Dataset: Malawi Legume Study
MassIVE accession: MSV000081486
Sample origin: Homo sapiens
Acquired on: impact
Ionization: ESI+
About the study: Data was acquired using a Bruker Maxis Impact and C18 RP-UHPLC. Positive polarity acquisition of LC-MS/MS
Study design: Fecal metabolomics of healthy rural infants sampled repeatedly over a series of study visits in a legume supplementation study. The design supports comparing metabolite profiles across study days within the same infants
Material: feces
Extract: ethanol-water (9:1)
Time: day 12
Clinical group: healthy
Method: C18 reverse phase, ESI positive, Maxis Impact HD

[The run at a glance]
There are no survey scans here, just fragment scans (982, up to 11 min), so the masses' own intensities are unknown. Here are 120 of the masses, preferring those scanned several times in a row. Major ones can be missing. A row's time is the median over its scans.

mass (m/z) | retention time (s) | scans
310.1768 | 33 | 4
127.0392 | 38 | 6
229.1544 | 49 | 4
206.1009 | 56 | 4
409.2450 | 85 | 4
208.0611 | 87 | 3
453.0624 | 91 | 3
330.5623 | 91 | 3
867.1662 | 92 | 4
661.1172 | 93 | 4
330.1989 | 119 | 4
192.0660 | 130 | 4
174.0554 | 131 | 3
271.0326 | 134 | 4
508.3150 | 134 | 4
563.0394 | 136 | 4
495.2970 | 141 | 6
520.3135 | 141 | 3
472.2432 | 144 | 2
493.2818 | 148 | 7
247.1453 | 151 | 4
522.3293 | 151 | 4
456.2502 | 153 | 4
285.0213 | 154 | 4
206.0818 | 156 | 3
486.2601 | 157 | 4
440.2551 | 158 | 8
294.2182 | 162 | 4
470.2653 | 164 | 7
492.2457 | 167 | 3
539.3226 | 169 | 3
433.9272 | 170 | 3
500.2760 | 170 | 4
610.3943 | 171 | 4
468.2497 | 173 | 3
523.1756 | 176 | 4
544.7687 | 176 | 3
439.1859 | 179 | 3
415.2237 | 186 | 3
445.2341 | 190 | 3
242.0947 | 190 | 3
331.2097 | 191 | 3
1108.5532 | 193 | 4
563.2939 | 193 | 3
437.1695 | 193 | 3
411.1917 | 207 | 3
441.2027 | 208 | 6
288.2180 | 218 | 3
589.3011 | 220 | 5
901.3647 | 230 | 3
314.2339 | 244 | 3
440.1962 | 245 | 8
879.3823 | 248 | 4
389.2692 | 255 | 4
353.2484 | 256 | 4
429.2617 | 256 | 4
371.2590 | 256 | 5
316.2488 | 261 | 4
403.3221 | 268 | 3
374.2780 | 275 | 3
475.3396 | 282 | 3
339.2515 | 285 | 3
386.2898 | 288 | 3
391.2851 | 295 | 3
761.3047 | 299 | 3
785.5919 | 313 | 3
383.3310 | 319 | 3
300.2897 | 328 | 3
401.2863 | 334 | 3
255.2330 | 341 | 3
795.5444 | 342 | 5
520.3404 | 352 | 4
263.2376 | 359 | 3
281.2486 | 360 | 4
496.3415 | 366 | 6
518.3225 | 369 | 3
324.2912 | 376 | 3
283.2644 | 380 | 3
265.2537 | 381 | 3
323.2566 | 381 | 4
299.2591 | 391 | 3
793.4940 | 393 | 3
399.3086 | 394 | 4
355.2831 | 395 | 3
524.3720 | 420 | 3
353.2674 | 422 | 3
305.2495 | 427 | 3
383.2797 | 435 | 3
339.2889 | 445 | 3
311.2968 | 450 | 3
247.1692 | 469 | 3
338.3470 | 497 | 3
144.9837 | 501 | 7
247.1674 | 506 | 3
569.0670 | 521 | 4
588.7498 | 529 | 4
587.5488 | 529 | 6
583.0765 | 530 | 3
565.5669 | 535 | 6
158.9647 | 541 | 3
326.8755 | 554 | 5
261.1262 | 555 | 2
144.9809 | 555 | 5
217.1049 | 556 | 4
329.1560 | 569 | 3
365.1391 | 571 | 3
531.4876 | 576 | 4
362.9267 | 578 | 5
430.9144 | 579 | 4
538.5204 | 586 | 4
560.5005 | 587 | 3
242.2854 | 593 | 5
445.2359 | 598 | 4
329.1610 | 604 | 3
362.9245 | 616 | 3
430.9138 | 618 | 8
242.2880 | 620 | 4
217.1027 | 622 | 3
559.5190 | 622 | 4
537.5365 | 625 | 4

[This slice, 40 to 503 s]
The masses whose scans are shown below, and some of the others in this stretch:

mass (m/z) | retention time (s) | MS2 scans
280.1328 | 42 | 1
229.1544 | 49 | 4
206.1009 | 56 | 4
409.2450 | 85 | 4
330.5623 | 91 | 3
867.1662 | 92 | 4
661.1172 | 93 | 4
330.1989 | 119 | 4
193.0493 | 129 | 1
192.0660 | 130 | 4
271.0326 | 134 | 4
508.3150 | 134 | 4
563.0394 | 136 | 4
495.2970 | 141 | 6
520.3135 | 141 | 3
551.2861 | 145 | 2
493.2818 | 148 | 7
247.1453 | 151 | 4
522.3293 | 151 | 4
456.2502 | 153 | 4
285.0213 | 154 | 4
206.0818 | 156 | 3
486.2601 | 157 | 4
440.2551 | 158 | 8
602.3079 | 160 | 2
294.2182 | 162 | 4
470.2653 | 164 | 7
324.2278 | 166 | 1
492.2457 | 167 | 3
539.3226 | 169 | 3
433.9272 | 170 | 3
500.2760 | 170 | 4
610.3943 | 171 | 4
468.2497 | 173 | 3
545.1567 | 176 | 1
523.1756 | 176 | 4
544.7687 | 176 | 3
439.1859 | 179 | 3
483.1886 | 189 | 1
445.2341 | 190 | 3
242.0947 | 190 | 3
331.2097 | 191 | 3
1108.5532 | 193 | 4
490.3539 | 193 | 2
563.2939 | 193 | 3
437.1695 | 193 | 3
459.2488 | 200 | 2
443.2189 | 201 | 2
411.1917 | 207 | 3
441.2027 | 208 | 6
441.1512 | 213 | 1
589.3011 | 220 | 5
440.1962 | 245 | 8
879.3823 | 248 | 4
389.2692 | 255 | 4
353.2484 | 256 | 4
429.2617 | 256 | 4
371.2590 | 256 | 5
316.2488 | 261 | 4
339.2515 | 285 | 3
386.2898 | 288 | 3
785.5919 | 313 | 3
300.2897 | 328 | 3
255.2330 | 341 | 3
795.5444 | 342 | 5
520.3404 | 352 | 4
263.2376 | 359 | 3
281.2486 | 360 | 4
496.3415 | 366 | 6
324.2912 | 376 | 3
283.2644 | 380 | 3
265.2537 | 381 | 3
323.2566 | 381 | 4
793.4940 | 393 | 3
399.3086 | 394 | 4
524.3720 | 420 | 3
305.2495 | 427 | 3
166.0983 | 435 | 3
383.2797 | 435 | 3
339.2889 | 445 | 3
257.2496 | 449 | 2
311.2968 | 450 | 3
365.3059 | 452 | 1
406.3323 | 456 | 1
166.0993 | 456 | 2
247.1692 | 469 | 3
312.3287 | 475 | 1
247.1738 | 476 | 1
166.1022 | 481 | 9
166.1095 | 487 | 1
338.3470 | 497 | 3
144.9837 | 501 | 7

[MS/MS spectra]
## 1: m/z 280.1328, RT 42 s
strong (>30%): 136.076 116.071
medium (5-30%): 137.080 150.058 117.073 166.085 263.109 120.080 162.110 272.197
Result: Fragments with one fitting formula: 120.080 C8H10N+, 116.071 C5H10NO2+. Tentative formulas, best first: C10H22N3O4S+, score 0.30; C11H23NO5P+, score 0.08. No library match.

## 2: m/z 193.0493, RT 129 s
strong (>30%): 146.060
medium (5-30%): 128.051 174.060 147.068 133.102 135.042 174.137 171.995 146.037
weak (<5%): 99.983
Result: Fragments with one fitting formula: 128.051 C9H6N+. No confident formula. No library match.

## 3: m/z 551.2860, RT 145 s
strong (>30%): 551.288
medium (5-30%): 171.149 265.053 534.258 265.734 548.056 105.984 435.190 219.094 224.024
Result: Precursor loses NH3 to 534.258. No confident formula. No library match.

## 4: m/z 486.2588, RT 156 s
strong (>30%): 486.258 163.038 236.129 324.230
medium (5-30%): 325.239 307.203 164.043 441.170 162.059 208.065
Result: Tentative composition C26H36N3O6+. Estimated probability 0.77.
Fragment ions: 486.258: C26H36N3O6+ (precursor); 307.203: C17H27N2O3+ (C9H9NO3 lost); 236.129: C13H18NO3+; 163.038: C9H7O3+

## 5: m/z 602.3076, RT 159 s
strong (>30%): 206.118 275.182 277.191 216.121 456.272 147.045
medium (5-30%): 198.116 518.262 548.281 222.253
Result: No confident formula. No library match.

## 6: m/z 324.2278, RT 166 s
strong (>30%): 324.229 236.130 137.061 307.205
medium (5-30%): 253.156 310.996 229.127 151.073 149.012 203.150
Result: Composition C17H30N3O3+; not identified further. Possibly formed in the source.

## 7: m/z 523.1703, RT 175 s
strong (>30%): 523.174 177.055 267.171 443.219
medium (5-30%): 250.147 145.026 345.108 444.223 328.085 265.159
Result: C24H31N2O9S+; most likely C24H30N2O9S as [M+H]+. No structure assigned. Estimated probability 0.90. Likely class: Cinnamic acids and derivatives. This scan alone may not settle the call.
Chance of each structure for C24H30N2O9S [M+H]+: COc1cc(CCC(=O)NCCCCNC(=O)C=Cc2ccc(OS(=O)(=O)O)c(OC)c2)ccc1O (in silico): 0.17; none of these: 0.83
Fragment ions: 523.174: C24H31N2O9S+ (precursor); 443.219: C24H31N2O6+ (SO3 lost); 328.085: C14H18NO6S+ (C10H13NO3 lost); 267.171: C14H23N2O3+; 250.147: C11H24NO3S+; 177.055: C10H9O3+; 145.026: C4H5N2O4+

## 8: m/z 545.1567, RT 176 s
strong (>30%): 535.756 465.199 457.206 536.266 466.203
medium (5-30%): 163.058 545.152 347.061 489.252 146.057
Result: Comes out with scan 7, and the two masses fit one molecule, C24H30N2O9S, as [M+H]+ there and [M+Na]+ here. So this ion is probably C24H30N2NaO9S+.

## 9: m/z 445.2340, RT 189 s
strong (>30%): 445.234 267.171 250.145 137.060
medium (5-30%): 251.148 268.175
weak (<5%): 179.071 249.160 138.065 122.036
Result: [M+H]+ of C24H32N2O6; best candidate, uncertain: JBIR-94, COc1cc(CCC(=O)NCCCCNC(=O)CCc2ccc(O)c(OC)c2)ccc1O. Estimated probability 0.67. Likely class: Phenols.
Chance of each structure for C24H32N2O6 [M+H]+: JBIR-94, COc1cc(CCC(=O)NCCCCNC(=O)CCc2ccc(O)c(OC)c2)ccc1O: 0.67; none of these: 0.33
Fragment ions: 445.234: C24H33N2O6+ (precursor); 267.171: C14H23N2O3+ (C10H10O3 lost); 250.145: C14H20NO3+ (C10H13NO3 lost); 249.160: C14H21N2O2+ (C10H12O4 lost); 179.071: C10H11O3+; 137.060: C8H9O2+

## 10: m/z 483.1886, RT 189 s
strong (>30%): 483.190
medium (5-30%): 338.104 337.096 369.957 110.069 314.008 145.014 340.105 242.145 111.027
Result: Elutes with scan 9, and the two masses fit one molecule, C24H32N2O6, as [M+H]+ there and [M+K]+ here. [M+K]+ of C24H32N2O6; best candidate, uncertain: JBIR-94, COc1cc(CCC(=O)NCCCCNC(=O)CCc2ccc(O)c(OC)c2)ccc1O. Estimated probability 0.54. Likely class: Phenols. This ion alone may not settle the call.
Fragment ions: 483.190: C24H32KN2O6+ (precursor); 337.096: C17H18KN2O3+ (C7H14O3 lost); 314.008: C13H9KNO6+ (C11H23N lost); 145.014: C5H5O5+

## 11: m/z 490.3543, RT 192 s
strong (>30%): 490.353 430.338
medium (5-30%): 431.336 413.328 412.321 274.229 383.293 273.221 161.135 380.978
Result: Tentative composition C29H48NO5+.

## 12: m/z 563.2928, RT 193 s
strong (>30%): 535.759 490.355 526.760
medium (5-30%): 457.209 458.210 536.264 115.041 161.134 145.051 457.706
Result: Fragments with one fitting formula: 161.134 C12H17+. No confident formula. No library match.

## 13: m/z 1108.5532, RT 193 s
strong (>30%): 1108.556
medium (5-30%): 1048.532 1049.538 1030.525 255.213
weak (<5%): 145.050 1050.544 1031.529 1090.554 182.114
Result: Tentative composition C52H86NO24+. Estimated probability 0.55.
Fragment ions: 1108.556: C52H86NO24+ (precursor); 1048.532: C50H82NO22+ (C2H4O2 lost); 1031.529: C47H83O24+ (C5H3N lost); 1030.525: C50H80NO21+ (C2H6O3 lost); 255.213: C19H27+; 145.050: C6H9O4+

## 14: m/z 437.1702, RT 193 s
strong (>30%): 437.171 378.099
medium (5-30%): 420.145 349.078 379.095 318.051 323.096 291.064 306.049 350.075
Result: Tentative composition C24H25N2O6+. This scan alone may not settle the call. Estimated probability 0.74.
Fragment ions: 437.171: C24H25N2O6+ (precursor); 420.145: C24H22NO6+ (NH3 lost); 379.095: C20H15N2O6+ (C4H10 lost); 378.099: C21H16NO6+ (C3H9N lost); 291.064: C18H11O4+ (C6H14N2O2 lost)

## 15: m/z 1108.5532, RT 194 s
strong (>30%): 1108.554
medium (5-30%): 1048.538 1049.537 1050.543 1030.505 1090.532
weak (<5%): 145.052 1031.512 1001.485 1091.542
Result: Tentative composition C52H86NO24+. Estimated probability 0.55.
Chance of each structure: CC(=O)OC1C(C)CNC2C(C)C3C(CC4C5CCC6CC(OC7OC(CO)C(OC8OC(CO)C(O)C(OC9OCC(O)C(O)C9O)C8OC8OC(CO)C(O)C(O)C8O)C(O)C7O)CCC6(C)C5CCC43C)OC21O as [M+H]+: 0.15; CC(=O)OC1C(OC2CCC3(C)C(=CCC4C3CCC3(C)C4CC4OC5(CCC(C)CO5)C(C)C43)C2)OC(CO)C(OC2OC(CO)C(O)C(OC3OC(O)C(O)C(O)C3O)C2OC2OC(CO)C(O)C(O)C2O)C1O as [M+NH4]+: 0.03; none of these: 0.82
Fragment ions: 1108.554: C52H86NO24+ (precursor); 1048.538: C50H82NO22+ (C2H4O2 lost); 1031.512: C50H79O22+ (C2H7NO2 lost); 1030.505: C46H80NO24+ (C6H6 lost); 1001.485: C45H77O24+ (C7H9N lost)

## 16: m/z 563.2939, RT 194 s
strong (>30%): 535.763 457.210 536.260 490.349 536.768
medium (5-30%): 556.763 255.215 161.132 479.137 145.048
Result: Fragments with one fitting formula: 161.132 C12H17+. No confident formula. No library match.

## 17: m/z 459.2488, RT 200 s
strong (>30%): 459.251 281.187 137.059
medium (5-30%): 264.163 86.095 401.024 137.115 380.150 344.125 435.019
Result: Tentative composition C25H35N2O6+. Estimated probability 0.56.
Chance of each structure for C25H34N2O6 [M+H]+: N,N'-bis[(3-hydroxy-4-methoxyphenyl)methyl]nonanediamide, COc1ccc(CNC(=O)CCCCCCCC(=O)NCc2ccc(OC)c(O)c2)cc1O: 0.07; COc1cc(CCC(=O)NCCCCCNC(=O)CCc2ccc(O)c(OC)c2)ccc1O (in silico): 0.05; N,N'-bis[(4-hydroxy-3-methoxyphenyl)methyl]nonanediamide, COc1cc(CNC(=O)CCCCCCCC(=O)NCc2ccc(O)c(OC)c2)ccc1O: 0.05; none of these: 0.83
Fragment ions: 459.251: C25H35N2O6+ (precursor); 281.187: C15H25N2O3+ (C10H10O3 lost); 137.059: C8H9O2+

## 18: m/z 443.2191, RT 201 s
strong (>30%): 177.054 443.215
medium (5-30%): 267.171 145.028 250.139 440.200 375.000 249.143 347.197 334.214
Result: Tentative composition C24H31N2O6+. Estimated probability 0.62.
Fragment ions: 443.215: C24H31N2O6+ (precursor); 347.197: C19H27N2O4+ (C5H4O2 lost); 267.171: C14H23N2O3+ (C10H8O3 lost); 249.143: C10H21N2O5+ (C14H10O lost); 177.054: C10H9O3+; 145.028: C9H5O2+

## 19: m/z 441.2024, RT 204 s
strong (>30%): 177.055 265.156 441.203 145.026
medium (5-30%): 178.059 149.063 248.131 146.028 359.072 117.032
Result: [M+H]+ of C24H28N2O6; probably Diferuloyl putrescine, COc1cc(C=CC(=O)NCCCCNC(=O)C=Cc2ccc(O)c(OC)c2)ccc1O or a near isomer. Estimated probability 0.74. Likely class: Cinnamic acids and derivatives.
Chance of each structure for C24H28N2O6 [M+H]+: Diferuloyl putrescine, COc1cc(C=CC(=O)NCCCCNC(=O)C=Cc2ccc(O)c(OC)c2)ccc1O: 0.45; COc1ccc(C=CC(=O)NCCCCNC(=O)C=Cc2ccc(OC)c(O)c2)cc1O: 0.14; COc1cc(C=CC(=O)NCCCCNC(=O)C=Cc2cccc(O)c2OC)ccc1O: 0.03; none of these: 0.38
Fragment ions: 441.203: C24H29N2O6+ (precursor); 265.156: C14H21N2O3+ (C10H8O3 lost); 177.055: C10H9O3+; 145.026: C4H5N2O4+

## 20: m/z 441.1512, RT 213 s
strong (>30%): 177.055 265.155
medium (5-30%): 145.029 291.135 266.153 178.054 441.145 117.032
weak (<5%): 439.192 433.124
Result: Tentative composition C22H26NaO8+. This scan alone may not settle the call. Estimated probability 0.63.
Fragment ions: 291.135: C18H20NaO2+ (C4H6O6 lost); 265.155: C17H22NaO+ (C5H4O7 lost); 177.055: C10H9O3+; 145.029: C9H5O2+

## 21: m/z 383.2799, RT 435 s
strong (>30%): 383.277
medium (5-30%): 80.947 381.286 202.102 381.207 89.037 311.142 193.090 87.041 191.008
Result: Tentative composition C22H39O5+. This scan alone may not settle the call.

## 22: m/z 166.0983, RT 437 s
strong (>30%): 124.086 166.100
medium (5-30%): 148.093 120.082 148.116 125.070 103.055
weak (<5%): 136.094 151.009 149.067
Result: Fragments with one fitting formula: 120.082 C8H10N+. Tentative formulas, best first: C8H12N3O+, score 0.19. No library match.

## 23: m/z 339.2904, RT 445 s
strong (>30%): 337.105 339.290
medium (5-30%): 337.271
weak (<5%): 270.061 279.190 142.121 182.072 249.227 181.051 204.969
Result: Tentative composition C21H39O3+. This scan alone may not settle the call.

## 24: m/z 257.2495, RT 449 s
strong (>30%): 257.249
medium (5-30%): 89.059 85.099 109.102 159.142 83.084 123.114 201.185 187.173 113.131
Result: Tentative composition C16H33O2+.

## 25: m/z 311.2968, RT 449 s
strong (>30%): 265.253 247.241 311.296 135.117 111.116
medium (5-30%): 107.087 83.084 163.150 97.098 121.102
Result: Probably FA 18:1 ethyl ester, C20H38O2, as [M+H]+. Estimated probability 0.74.
Fragment ions: 311.296: C20H39O2+ (precursor); 265.253: C18H33O+ (C2H6O lost); 247.241: C18H31+; 135.117: C10H15+; 121.102: C9H13+; 111.116: C8H15+

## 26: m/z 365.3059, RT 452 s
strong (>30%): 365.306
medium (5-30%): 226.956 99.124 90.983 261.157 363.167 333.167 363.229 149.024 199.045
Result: Tentative composition C23H41O3+. This scan alone may not settle the call.

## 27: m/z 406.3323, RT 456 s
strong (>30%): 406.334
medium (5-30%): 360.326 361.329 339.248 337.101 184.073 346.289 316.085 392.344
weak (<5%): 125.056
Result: Tentative composition C25H44NO3+.

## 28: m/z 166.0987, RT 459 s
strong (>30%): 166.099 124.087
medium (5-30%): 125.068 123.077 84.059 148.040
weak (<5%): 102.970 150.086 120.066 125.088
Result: Precursor loses C2H2O to 124.087. Tentative formulas, best first: C8H12N3O+, score 0.21. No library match.

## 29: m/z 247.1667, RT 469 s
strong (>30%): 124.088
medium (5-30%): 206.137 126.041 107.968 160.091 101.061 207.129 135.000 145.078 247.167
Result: Composition C12H19N6+; not identified further. This scan alone may not settle the call. Estimated probability 0.95.
Fragment ions: 247.167: C12H19N6+ (precursor); 124.088: C6H10N3+ (C6H9N3 lost)

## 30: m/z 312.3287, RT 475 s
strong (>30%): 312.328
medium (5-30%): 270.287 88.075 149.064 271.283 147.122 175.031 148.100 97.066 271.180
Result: Tentative composition C20H42NO+. This scan alone may not settle the call.

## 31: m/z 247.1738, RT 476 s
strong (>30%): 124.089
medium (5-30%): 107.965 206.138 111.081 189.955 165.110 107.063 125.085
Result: Possibly a dimer of the ion at 124.089. Tentative formulas, best first: C13H27O2S+, score 0.24. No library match.

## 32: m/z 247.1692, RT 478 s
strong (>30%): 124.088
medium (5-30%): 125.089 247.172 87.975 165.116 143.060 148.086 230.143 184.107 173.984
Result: Tentative composition C16H23O2+. This scan alone may not settle the call. Estimated probability 0.87.

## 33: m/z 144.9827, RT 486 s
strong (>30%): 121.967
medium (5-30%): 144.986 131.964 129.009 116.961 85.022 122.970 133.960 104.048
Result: Likely inorganic or metal-containing ion. Estimated probability 0.80.

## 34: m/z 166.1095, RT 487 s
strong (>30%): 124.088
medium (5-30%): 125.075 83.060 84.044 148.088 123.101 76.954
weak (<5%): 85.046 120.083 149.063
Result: Fragments with one fitting formula: 83.060 C4H7N2+. Tentative formulas, best first: C7H12N5+, score 0.27. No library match.

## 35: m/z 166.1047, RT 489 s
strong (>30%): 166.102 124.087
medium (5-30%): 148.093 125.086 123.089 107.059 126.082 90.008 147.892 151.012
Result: Precursor loses H2O to 148.093. No confident formula. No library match.

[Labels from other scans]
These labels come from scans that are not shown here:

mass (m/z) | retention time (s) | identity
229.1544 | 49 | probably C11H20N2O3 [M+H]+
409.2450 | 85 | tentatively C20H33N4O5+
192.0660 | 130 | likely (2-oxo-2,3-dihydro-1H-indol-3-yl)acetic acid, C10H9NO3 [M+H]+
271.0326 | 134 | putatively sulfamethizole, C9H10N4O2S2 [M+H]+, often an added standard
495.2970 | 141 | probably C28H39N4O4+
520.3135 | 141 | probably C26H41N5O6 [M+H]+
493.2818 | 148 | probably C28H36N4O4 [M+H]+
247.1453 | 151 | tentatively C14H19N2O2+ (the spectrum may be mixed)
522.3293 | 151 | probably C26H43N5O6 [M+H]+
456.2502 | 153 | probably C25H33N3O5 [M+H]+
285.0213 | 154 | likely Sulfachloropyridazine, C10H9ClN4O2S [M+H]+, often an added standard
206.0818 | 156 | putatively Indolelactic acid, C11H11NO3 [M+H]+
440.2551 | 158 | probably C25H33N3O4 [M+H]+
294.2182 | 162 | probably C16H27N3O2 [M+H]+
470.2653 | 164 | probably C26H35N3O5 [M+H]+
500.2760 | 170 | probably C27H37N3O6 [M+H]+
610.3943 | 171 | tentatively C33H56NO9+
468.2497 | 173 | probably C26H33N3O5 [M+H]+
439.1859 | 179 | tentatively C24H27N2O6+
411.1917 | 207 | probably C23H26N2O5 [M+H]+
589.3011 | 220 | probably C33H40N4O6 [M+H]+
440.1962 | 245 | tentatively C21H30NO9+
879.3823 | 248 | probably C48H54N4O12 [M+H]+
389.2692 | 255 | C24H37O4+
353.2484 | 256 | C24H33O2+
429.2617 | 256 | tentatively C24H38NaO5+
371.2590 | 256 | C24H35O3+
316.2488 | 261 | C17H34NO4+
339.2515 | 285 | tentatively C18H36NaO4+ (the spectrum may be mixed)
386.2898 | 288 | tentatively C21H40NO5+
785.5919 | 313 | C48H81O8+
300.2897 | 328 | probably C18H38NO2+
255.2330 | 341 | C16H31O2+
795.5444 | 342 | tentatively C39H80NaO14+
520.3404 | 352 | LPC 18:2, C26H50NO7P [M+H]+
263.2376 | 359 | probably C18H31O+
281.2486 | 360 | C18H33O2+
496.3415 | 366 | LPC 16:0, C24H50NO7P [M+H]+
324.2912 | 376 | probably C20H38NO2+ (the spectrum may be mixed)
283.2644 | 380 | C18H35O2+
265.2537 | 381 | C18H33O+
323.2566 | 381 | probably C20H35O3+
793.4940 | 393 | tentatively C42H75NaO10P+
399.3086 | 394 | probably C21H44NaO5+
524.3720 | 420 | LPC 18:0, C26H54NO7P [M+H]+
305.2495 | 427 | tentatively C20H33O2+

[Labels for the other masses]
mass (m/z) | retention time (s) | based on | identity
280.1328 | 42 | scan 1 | no label
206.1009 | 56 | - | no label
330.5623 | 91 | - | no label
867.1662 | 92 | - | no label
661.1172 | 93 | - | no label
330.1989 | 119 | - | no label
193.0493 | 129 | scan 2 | no label
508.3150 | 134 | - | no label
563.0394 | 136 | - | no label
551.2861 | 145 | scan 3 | no label
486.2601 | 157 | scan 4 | tentatively C26H36N3O6+
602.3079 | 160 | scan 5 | no label
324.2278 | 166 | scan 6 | probably C17H30N3O3+
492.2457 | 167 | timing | probably [M+Na]+ of the molecule that gives 470.2653 (C26H35N3O5)
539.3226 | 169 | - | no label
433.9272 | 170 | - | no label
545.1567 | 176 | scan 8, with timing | probably [M+Na]+ of the molecule that gives 523.1756 (C24H30N2O9S)
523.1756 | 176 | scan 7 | probably C24H30N2O9S [M+H]+
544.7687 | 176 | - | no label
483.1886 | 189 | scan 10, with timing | probably [M+K]+ of the molecule that gives 445.2341 (tentatively JBIR-94)
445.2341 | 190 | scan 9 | tentatively JBIR-94, C24H32N2O6 [M+H]+
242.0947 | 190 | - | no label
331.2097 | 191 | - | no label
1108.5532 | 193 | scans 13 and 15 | tentatively C52H86NO24+
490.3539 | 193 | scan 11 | tentatively C29H48NO5+
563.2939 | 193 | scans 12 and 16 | no label
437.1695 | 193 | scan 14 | tentatively C24H25N2O6+
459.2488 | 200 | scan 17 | tentatively C25H35N2O6+
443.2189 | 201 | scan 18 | tentatively C24H31N2O6+
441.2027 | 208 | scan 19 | likely Diferuloyl putrescine or an isomer, C24H28N2O6 [M+H]+
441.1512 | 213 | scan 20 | tentatively C22H26NaO8+
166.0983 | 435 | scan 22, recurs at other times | no label (perhaps background, or a peak's tail)
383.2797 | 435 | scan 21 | tentatively C22H39O5+
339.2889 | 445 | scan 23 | tentatively C21H39O3+
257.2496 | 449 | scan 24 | tentatively C16H33O2+
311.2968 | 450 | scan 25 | likely FA 18:1 ethyl ester, C20H38O2 [M+H]+
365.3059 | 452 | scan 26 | tentatively C23H41O3+
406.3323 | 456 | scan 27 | tentatively C25H44NO3+
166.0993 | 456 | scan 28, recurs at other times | no label (perhaps background, or a peak's tail)
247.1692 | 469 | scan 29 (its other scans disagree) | probably C12H19N6+
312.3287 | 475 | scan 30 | tentatively C20H42NO+
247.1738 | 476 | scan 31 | no label
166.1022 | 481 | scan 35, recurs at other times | no label (perhaps background, or a peak's tail)
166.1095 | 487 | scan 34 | no label
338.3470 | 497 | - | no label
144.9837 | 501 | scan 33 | probably an inorganic or metal-containing ion

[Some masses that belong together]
- At 164 s, 2 masses probably come from one molecule, C26H35N3O5: 470.2653 [M+H]+ and 492.2457 [M+Na]+.
- At 176 s, 2 masses probably come from one molecule, C24H30N2O9S: 523.1756 [M+H]+ and 545.1567 [M+Na]+.
- At 190 s, 2 masses probably come from one molecule, tentatively JBIR-94 (C24H32N2O6): 445.2341 [M+H]+ and 483.1886 [M+K]+.